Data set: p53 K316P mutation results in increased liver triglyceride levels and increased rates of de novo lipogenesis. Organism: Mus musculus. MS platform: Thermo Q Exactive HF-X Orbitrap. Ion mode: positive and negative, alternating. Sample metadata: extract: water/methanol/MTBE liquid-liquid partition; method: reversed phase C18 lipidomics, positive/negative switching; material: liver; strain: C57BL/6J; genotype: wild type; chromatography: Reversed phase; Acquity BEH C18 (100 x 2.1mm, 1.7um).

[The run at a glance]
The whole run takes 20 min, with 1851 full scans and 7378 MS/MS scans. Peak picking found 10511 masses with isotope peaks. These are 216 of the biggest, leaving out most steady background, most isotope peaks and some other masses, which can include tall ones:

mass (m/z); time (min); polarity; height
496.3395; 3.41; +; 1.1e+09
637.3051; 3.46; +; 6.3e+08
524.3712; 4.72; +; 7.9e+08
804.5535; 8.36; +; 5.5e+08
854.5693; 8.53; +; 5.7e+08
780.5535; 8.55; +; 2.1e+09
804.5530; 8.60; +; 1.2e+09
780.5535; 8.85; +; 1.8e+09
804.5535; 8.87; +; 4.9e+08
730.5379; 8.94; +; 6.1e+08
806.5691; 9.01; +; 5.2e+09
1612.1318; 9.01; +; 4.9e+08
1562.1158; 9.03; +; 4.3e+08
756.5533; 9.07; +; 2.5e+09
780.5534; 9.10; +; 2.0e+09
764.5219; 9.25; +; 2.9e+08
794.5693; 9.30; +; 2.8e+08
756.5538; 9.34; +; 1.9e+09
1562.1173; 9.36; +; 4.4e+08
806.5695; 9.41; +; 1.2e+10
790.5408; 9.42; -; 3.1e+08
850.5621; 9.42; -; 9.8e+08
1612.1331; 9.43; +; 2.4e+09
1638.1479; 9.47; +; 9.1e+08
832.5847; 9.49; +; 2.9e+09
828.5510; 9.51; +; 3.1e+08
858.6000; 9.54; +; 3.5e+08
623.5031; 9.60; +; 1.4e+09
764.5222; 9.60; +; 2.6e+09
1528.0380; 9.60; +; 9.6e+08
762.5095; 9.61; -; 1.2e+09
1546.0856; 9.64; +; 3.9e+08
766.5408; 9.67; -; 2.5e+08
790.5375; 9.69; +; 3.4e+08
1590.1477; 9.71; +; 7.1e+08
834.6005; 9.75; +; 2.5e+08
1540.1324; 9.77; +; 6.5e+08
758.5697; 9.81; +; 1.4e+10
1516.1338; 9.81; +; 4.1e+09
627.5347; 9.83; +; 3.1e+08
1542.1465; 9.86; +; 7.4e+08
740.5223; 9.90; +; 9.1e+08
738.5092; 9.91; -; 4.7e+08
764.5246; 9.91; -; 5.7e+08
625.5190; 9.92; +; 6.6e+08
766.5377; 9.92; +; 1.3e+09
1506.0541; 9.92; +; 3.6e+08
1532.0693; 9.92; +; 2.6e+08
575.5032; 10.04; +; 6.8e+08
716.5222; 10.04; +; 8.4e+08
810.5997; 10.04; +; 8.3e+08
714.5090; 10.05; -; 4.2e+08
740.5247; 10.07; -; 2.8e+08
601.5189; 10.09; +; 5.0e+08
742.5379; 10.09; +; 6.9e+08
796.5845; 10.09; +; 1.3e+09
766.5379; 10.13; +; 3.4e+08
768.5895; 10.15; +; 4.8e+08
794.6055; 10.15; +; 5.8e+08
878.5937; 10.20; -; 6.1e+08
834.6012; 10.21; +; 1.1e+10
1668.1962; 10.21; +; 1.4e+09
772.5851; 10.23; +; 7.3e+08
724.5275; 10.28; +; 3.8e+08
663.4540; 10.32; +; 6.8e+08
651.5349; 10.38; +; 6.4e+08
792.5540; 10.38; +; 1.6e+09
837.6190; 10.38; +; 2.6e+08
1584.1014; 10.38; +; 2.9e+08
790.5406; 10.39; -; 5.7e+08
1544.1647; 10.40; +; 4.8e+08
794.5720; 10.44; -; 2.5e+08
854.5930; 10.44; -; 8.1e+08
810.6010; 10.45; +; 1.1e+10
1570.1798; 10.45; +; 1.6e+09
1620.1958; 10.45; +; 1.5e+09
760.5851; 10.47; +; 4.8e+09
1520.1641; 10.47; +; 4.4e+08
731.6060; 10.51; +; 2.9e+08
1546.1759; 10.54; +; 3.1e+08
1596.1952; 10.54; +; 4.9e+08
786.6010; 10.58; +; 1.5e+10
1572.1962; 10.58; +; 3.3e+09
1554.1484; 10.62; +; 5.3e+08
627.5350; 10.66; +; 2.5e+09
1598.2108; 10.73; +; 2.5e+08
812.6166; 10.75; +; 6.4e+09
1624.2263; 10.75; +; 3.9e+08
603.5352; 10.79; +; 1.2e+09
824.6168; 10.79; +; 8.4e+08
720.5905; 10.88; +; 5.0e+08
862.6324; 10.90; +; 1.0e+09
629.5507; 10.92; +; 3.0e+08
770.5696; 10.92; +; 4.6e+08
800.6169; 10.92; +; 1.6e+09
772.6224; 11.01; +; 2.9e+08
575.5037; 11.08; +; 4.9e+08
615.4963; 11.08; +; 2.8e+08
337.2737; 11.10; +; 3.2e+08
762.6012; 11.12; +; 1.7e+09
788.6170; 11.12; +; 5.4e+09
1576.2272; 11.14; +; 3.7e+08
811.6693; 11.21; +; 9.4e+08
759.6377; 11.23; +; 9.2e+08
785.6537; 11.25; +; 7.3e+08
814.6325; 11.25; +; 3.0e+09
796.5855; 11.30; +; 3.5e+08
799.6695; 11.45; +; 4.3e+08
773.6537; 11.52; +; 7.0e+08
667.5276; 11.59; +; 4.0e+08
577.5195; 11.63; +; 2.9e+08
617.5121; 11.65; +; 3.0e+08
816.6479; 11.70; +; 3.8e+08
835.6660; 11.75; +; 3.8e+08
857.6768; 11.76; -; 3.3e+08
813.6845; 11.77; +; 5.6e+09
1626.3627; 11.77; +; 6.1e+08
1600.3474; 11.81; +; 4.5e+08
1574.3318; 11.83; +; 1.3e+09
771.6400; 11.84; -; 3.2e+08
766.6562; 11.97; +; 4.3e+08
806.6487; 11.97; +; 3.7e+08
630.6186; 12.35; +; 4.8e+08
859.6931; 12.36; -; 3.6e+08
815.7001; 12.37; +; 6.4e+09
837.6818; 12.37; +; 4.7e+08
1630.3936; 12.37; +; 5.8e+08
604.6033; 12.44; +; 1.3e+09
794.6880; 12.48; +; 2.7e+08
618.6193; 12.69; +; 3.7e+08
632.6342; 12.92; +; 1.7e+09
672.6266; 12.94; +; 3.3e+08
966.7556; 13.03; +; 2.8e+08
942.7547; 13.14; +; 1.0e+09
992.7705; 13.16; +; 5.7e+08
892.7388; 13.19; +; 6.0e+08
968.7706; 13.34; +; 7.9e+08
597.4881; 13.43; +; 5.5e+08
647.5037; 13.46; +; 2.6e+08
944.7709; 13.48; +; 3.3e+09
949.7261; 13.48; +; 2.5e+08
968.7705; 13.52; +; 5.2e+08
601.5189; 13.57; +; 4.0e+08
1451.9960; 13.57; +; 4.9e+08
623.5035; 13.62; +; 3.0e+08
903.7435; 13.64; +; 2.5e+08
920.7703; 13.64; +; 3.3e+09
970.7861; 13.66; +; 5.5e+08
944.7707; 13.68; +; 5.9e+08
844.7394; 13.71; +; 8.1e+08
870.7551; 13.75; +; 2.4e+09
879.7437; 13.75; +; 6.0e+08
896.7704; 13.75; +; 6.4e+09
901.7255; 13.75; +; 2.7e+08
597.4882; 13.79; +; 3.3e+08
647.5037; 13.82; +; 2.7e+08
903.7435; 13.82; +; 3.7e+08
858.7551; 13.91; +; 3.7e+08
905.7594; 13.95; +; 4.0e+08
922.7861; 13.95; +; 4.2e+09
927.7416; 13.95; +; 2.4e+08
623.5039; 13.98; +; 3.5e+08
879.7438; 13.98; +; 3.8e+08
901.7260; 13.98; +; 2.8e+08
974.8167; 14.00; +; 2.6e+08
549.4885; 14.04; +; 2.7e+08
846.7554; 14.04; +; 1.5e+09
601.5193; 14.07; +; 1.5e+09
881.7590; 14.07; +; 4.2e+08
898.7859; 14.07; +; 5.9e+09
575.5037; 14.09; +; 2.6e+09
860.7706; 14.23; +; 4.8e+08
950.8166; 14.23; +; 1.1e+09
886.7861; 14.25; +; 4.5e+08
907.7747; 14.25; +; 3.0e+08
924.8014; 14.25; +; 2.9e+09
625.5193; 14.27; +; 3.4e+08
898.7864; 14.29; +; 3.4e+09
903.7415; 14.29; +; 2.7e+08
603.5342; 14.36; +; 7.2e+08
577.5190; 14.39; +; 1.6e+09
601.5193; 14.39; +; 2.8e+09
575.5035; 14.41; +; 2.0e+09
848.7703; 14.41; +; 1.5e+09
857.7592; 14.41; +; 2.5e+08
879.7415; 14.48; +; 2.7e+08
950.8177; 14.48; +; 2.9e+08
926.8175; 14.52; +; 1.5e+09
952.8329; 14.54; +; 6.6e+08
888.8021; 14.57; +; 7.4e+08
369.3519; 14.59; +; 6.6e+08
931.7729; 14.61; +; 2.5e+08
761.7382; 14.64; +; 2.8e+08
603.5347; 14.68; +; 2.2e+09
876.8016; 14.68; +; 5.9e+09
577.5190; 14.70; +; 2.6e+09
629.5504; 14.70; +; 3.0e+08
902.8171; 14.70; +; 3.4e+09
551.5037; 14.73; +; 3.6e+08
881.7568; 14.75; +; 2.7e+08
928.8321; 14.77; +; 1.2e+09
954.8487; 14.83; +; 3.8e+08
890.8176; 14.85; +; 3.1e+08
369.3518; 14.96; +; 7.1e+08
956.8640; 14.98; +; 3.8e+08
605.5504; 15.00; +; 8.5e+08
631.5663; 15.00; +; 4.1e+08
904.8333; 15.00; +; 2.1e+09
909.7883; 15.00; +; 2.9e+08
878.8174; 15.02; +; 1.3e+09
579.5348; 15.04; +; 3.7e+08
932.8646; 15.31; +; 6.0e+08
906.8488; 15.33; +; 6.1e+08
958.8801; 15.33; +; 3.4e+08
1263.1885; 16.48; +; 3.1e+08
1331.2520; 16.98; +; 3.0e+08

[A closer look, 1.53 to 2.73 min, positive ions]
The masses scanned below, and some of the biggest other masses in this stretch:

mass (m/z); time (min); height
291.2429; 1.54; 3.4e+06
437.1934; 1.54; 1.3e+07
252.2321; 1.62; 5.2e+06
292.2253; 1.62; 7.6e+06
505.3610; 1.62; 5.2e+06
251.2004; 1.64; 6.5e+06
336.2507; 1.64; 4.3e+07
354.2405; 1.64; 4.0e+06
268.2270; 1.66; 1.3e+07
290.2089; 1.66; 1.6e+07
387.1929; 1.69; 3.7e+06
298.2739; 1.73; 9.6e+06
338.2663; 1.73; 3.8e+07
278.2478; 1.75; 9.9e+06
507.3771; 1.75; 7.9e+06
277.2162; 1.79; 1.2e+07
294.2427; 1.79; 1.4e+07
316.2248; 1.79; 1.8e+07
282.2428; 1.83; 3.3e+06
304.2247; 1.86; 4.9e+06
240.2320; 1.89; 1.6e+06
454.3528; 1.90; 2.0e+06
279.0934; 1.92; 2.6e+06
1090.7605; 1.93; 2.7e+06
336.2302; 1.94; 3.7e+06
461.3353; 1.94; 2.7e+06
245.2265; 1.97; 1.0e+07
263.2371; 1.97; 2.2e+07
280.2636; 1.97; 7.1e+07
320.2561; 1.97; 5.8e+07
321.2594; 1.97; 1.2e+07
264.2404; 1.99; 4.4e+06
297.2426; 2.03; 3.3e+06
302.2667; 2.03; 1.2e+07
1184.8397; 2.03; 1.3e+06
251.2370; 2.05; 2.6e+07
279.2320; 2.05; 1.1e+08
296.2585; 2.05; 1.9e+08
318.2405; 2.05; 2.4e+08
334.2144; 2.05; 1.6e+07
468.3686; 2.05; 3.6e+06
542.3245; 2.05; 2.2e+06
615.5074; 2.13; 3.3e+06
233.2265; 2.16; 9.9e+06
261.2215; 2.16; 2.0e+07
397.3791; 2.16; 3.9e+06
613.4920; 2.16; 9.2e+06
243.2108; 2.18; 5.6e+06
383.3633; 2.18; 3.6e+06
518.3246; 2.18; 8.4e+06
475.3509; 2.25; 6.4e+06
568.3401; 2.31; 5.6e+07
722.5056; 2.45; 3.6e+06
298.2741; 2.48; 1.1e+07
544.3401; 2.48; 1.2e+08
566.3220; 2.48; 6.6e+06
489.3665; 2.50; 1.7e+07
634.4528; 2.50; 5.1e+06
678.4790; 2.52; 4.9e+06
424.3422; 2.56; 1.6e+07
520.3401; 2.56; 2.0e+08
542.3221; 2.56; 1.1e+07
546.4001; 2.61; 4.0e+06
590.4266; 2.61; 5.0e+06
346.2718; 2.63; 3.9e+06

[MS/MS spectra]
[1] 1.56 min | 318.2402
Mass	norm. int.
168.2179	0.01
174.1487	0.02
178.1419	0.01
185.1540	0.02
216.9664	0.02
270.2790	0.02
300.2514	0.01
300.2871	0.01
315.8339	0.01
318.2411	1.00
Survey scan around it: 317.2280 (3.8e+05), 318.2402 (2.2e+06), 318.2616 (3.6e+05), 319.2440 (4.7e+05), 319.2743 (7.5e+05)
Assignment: Composition C18H33NNaO2+; not identified further. This ion alone may not settle the call.

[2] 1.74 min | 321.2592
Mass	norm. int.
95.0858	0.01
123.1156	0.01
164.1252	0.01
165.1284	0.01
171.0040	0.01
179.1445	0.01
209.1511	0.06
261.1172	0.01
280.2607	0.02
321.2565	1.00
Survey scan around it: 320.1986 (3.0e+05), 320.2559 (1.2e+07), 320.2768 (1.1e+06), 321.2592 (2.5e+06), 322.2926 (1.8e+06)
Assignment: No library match. Formula: undetermined. Fragments with one fitting formula: 95.0858 C7H11+.

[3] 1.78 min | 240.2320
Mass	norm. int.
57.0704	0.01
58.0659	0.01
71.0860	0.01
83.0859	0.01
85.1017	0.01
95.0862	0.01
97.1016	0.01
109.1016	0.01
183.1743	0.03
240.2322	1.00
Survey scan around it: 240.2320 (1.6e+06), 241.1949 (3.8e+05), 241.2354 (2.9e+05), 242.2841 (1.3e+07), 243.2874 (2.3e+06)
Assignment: Composition C15H30NO+; not identified further.

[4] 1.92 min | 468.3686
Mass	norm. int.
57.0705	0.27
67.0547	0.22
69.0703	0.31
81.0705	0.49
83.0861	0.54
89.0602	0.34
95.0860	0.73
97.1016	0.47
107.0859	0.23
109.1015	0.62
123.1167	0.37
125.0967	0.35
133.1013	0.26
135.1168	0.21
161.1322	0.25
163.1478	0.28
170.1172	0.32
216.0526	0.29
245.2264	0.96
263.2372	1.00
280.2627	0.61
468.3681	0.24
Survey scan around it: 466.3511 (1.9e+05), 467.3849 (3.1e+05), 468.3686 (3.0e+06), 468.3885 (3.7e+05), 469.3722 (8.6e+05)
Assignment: Ion formula probably C27H50NO5+.
Ranked candidates for C27H49NO5 [M+H]+: Panclicin E, CCCCCCCCCCCCC1C(=O)OC1CC(CCCCCCC)OC(=O)CNC=O (4%); CCCCCCC(O)CC=CCCCCCCCC(=O)NC(=O)CCCCCCCC(=O)O (in silico) (4%); CCCCCCCCCCCCCC(CC1OC(=O)C1CCCCCC)OC(=O)CNC=O (3%); not listed (89%)

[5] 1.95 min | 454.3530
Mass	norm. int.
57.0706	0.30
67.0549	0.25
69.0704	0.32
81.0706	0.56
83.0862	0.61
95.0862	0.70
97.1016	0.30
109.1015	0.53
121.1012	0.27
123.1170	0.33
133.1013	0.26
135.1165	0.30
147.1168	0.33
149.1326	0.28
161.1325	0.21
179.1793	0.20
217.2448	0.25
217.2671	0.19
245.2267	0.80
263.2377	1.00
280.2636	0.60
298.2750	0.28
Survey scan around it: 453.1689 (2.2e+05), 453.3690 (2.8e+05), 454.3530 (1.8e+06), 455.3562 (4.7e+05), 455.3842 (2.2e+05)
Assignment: Assigned ions: 263.2377 C18H31O+, 245.2267 C18H29+, 95.0862 C7H11+. Composition C26H48NO5+; not identified further.

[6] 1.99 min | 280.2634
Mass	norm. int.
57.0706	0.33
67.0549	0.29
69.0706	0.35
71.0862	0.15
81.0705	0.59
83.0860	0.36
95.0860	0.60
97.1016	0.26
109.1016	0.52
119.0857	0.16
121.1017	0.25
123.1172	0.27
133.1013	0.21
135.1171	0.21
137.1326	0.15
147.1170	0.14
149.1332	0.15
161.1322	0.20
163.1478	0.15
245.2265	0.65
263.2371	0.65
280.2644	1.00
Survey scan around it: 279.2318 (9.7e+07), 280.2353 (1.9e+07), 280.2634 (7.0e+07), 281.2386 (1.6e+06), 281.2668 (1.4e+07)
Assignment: Composition C18H34NO+; not identified further. Class: Fatty Acyls.

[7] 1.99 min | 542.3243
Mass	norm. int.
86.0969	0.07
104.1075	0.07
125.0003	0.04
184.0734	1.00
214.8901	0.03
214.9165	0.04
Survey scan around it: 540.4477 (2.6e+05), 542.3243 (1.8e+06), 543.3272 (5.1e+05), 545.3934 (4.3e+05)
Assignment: Fragments are those of a lysophosphatidylcholine. Mass fits LPC 20:5, C28H48NO7P, as [M+H]+.

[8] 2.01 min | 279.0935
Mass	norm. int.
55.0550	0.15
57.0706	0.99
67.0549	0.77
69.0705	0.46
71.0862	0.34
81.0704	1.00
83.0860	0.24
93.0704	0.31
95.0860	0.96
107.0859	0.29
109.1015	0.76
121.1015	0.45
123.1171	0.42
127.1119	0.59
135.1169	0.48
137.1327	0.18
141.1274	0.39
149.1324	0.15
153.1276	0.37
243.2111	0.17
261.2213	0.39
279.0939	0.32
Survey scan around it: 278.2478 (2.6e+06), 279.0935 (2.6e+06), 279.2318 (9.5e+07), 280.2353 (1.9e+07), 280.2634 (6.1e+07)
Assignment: Composition C18H16OP+; not identified further. The spectrum may be mixed.

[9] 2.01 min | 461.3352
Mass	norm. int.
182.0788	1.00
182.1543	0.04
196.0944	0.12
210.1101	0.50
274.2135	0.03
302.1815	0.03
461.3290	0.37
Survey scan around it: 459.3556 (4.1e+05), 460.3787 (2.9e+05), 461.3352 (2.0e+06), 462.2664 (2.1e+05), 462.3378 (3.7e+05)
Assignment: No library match. Candidate ion formulas, none certain: C22H45N4O6+, score 0.25.

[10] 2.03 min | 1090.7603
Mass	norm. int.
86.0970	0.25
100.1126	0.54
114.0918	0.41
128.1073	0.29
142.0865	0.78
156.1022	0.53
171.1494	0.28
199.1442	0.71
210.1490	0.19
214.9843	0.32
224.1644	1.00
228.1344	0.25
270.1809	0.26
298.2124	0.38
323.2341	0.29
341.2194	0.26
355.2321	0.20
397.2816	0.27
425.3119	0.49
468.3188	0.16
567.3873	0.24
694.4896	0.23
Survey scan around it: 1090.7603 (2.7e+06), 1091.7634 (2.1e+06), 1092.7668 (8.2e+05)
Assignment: C55H100N11O11+; most likely C55H99N11O11 as [M+H]+. No structure assigned.
Ranked candidates for C55H99N11O11 [M+H]+: CCC1NC(=O)CN(C)C(=O)C(C(C)C)N(C)C(=O)C(CC(C)C)N(C)C(=O)C(CC(C)C)N(C)C(=O)C(C)NC(=O)C(C)NC(=O)C(CC(C)C)N(C)C(=O)C(C(C)C)NC(=O)C(CC(C)C)N(C)C(=O)CN(C)C1=O (17%); not listed (83%)

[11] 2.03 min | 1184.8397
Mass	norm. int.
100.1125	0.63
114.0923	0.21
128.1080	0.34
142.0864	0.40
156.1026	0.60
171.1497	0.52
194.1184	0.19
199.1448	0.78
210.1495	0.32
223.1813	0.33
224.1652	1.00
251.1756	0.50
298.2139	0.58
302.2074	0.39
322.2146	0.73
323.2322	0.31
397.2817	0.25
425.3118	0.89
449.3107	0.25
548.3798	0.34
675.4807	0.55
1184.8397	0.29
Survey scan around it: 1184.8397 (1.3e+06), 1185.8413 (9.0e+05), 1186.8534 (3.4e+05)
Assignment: Composition C62H110N11O11+; not identified further.

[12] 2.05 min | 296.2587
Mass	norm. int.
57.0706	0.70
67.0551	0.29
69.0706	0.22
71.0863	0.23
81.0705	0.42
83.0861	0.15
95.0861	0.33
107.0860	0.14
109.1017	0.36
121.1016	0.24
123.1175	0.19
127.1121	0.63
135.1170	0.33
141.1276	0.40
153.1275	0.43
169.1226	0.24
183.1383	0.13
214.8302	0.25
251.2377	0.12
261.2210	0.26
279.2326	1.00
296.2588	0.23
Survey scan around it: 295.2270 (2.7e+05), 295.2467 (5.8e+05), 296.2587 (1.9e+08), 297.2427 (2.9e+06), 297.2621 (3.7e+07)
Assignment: This mass peaks at the same time as that of scan 1, and the two masses fit one molecule, C18H33NO2, as [M+Na]+ there and [M+H]+ here. So this ion is probably C18H34NO2+.

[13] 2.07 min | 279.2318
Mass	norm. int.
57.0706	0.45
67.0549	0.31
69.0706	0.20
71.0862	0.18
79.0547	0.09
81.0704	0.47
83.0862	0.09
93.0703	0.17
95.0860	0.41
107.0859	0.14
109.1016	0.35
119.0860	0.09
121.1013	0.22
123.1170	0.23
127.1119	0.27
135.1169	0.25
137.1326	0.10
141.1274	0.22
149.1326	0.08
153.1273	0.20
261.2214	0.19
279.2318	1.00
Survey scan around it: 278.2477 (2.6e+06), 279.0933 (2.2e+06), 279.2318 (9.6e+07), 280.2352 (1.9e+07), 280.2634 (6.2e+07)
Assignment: Composition C18H31O2+; not identified further.

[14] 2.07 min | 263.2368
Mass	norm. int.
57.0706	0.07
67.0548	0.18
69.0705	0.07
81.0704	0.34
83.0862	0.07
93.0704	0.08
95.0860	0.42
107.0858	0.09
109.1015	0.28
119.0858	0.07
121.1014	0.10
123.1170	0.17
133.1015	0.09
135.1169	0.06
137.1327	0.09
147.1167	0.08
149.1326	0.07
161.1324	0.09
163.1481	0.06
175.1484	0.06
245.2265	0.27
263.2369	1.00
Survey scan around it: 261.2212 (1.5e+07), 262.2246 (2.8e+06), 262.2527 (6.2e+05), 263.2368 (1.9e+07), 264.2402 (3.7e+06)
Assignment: Composition C18H31O+; not identified further.

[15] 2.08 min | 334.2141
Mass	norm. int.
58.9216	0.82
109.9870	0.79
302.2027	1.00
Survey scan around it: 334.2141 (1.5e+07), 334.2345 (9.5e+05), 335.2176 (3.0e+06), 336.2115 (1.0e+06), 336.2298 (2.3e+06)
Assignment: This mass peaks at the same time as that of scan 1, and together they fit one molecule, C18H33NO2, as [M+Na]+ there and [M+K]+ here. So this ion is probably C18H33KNO2+.

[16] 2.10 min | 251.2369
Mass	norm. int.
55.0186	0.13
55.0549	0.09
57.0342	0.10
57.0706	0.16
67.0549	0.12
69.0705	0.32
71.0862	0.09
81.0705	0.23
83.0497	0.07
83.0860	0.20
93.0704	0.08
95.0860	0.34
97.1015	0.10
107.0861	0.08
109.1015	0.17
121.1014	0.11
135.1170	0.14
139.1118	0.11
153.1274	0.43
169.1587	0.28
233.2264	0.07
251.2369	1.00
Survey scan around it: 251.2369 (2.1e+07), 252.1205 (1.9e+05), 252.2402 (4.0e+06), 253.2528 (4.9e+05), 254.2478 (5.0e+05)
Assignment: C17H31O+; most likely C17H30O as [M+H]+. No structure assigned.
Ranked candidates for C17H30O [M+H]+: CCCCCCCCC(=O)C=CC1CCCCC1 (in silico) (11%); not listed (89%)

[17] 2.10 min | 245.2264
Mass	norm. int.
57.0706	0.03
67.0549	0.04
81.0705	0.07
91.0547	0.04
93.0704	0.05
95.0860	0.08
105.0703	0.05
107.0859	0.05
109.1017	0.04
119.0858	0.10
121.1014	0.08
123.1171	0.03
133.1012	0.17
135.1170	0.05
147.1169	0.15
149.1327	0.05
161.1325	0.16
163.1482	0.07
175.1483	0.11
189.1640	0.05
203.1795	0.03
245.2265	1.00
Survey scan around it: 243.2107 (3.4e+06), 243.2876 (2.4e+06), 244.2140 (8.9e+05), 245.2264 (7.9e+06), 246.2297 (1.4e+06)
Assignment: Comes out with scan 6, which has this ion among its fragments, so it may be a piece broken off in the ion source. Without that clue: Composition C18H29+; not identified further.

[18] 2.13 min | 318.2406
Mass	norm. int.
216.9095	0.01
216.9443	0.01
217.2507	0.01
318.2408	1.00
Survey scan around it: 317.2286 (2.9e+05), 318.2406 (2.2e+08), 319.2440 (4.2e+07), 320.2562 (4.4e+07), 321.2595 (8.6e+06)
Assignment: Composition C18H33NNaO2+; not identified further. This ion alone may not settle the call.

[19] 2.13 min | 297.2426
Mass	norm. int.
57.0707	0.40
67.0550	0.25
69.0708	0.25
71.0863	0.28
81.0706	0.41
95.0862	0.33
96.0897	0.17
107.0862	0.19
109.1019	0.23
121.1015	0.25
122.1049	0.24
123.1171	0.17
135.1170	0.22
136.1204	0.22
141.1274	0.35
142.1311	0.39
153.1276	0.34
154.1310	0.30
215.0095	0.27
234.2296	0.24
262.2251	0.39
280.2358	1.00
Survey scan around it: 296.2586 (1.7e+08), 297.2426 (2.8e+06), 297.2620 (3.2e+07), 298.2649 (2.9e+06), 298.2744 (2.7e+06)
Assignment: Composition C18H33O3+; not identified further. The spectrum may be mixed.

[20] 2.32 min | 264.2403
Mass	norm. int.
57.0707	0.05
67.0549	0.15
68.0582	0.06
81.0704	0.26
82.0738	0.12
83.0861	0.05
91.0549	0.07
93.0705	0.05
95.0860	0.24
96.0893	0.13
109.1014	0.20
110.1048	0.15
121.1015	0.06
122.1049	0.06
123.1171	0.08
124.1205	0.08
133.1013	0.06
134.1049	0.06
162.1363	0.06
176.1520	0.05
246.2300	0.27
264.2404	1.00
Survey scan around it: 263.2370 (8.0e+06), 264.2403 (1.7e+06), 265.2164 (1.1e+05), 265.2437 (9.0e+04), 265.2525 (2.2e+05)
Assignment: Composition C18H31O+; not identified further. Class: Fatty Acyls. What was isolated is the M+1 isotope of that ion.

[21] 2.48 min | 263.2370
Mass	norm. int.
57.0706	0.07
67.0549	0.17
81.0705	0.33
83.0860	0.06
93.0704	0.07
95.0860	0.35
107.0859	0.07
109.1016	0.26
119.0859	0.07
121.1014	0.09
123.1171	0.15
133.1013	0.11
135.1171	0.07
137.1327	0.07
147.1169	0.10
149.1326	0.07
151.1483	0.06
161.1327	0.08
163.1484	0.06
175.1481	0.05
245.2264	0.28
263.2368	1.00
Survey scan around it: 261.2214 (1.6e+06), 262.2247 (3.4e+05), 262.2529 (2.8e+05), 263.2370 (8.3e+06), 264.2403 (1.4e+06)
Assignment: Assigned product ions: 245.2264 C18H29+, 109.1016 C8H13+, 95.0860 C7H11+, 81.0705 C6H9+. Composition C18H31O+; not identified further.

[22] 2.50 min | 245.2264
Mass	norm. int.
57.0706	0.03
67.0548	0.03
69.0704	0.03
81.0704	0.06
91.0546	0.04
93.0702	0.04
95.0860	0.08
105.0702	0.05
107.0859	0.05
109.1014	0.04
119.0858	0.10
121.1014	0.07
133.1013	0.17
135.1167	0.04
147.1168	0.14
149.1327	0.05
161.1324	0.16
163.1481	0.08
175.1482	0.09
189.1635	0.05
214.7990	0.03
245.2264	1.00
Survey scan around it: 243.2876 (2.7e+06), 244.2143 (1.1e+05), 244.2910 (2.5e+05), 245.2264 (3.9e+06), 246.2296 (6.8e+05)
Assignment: This mass peaks at the same time as that of scan 6, whose fragments include this mass, so it may be a piece formed before the scan. From this scan alone: Composition C18H29+; not identified further.

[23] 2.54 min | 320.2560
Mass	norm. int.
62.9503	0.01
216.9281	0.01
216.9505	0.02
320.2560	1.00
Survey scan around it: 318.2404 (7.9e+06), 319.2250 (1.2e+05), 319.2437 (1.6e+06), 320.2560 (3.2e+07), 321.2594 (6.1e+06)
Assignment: Composition C18H35NNaO2+; not identified further. This ion alone may not settle the call.

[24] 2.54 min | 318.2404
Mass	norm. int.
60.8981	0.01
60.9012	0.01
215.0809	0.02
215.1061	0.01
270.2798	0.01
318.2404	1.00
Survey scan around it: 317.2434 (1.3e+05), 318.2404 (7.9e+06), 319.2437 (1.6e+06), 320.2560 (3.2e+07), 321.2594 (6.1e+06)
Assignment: Composition C18H33NNaO2+; not identified further. This ion alone may not settle the call.

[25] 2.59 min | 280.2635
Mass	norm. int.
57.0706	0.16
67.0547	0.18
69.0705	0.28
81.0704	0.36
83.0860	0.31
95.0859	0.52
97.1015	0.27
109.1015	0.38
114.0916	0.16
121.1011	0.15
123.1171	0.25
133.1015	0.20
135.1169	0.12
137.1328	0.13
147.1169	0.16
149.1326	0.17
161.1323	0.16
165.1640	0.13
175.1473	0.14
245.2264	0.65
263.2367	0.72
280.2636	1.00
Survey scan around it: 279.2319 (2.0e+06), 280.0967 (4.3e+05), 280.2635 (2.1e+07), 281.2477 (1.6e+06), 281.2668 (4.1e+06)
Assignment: Peaks explained: 263.2367 C18H31O+, 245.2264 C18H29+. Composition C18H34NO+; not identified further.

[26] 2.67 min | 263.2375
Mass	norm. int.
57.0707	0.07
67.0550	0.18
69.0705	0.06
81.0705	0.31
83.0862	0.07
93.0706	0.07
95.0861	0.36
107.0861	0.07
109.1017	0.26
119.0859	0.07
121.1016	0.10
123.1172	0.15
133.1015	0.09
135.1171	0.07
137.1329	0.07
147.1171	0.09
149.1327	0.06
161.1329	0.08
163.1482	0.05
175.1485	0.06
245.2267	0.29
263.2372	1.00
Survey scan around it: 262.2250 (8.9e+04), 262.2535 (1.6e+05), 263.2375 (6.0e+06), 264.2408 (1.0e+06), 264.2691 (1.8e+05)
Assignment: Composition C18H31O+; not identified further. Class: Fatty Acyls.

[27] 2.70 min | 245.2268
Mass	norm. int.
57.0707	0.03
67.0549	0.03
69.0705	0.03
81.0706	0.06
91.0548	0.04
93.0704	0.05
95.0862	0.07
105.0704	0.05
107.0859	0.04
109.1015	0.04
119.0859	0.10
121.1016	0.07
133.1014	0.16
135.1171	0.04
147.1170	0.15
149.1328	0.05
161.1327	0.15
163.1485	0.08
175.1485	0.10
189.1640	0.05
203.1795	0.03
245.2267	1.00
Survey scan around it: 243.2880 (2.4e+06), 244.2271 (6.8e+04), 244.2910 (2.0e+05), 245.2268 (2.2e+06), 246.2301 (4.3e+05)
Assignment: This mass peaks at the same time as that of scan 6, which has this ion among its fragments, so it may be a piece broken off in the ion source. From this scan alone: Assigned product ions: 175.1485 C13H19+, 163.1485 C12H19+, 161.1327 C12H17+, 147.1170 C11H15+, 133.1014 C10H13+, 119.0859 C9H11+. Composition C18H29+; not identified further.

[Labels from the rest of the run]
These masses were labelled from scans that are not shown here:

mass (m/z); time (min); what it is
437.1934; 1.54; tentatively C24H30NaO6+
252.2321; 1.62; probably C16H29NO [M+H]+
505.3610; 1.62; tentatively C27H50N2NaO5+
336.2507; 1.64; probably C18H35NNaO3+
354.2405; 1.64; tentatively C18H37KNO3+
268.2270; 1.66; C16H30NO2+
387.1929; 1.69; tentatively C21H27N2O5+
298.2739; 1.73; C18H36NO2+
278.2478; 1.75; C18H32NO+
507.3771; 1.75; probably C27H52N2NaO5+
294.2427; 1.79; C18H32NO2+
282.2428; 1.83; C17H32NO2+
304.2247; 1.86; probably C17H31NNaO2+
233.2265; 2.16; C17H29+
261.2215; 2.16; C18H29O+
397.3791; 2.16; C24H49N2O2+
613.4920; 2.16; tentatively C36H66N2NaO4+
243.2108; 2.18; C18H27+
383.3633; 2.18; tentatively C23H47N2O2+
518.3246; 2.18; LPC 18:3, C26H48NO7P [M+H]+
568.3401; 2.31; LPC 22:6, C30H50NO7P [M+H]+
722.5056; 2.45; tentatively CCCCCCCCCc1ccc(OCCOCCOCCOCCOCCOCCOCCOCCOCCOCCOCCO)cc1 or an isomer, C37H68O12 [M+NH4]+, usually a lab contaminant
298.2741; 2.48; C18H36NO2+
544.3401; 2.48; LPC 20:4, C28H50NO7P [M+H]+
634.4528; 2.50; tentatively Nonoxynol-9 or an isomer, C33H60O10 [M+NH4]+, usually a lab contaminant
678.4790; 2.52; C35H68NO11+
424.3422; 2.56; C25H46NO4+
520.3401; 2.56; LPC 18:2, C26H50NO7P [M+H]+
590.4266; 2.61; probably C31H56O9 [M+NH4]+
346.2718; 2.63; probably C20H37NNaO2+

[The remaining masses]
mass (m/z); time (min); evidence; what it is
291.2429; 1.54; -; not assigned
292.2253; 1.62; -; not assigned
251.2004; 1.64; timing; probably [M+H-NH3]+ of the molecule that gives 268.2270 (C16H29NO2)
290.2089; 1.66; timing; probably [M+Na]+ of the molecule that gives 268.2270 (C16H29NO2)
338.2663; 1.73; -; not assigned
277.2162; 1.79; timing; probably [M+H-NH3]+ of the molecule that gives 294.2427 (C18H31NO2)
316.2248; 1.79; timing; probably [M+Na]+ of the molecule that gives 294.2427 (C18H31NO2)
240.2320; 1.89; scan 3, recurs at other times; C15H30NO+ (perhaps background, or a peak's tail)
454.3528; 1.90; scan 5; C26H48NO5+
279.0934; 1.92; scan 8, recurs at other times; probably C18H16OP+ (the spectrum may be mixed) (perhaps background, or a peak's tail)
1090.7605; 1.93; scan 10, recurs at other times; probably C55H99N11O11 [M+H]+ (perhaps background, or a peak's tail)
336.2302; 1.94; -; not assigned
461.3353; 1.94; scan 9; not assigned
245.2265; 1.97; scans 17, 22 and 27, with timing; C18H29+, probably an in-source fragment of the molecule that gives 280.2636 (C18H34NO+)
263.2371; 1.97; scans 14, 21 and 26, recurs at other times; C18H31O+ (perhaps background, or a peak's tail)
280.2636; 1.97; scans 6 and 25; C18H34NO+
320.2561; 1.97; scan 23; probably C18H35NNaO2+
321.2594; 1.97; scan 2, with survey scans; probably an isotope peak of 320.2561
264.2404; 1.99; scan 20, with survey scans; probably an isotope peak of 263.2371
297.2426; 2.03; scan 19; C18H33O3+ (the spectrum may be mixed)
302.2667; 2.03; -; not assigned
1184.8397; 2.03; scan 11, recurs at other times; C62H110N11O11+ (perhaps background, or a peak's tail)
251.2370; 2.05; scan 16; probably C17H30O [M+H]+
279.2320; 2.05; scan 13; C18H31O2+
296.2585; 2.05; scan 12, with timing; probably [M+H]+ of the molecule that gives 318.2405 (C18H33NO2)
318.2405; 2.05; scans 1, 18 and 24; probably C18H33NNaO2+, which with 296.2585 and 334.2144 fits [M+Na]+ of C18H33NO2
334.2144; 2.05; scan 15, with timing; probably [M+K]+ of the molecule that gives 318.2405 (C18H33NO2)
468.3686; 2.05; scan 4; tentatively C27H50NO5+
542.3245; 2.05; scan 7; LPC 20:5, C28H48NO7P [M+H]+
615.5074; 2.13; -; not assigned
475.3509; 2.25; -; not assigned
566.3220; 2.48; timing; probably [M+Na]+ of the molecule that gives 544.3401 (LPC 20:4)
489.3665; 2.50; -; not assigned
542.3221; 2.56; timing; probably [M+Na]+ of the molecule that gives 520.3401 (LPC 18:2)
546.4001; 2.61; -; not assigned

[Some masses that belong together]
- At 1.66 min, 3 masses probably come from one molecule, C16H29NO2: 268.2270 [M+H]+, 290.2089 [M+Na]+ and 251.2004 [M+H-NH3]+.
- At 1.79 min, 3 masses probably come from one molecule, C18H31NO2: 294.2427 [M+H]+, 316.2248 [M+Na]+ and 277.2162 [M+H-NH3]+.
- At 2.05 min, 3 masses probably come from one molecule, C18H33NO2: 318.2405 [M+Na]+, 296.2585 [M+H]+ and 334.2144 [M+K]+.
- At 2.48 min, 2 masses probably come from one molecule, LPC 20:4 (C28H50NO7P): 544.3401 [M+H]+ and 566.3220 [M+Na]+.
- At 2.56 min, 2 masses probably come from one molecule, LPC 18:2 (C26H50NO7P): 520.3401 [M+H]+ and 542.3221 [M+Na]+.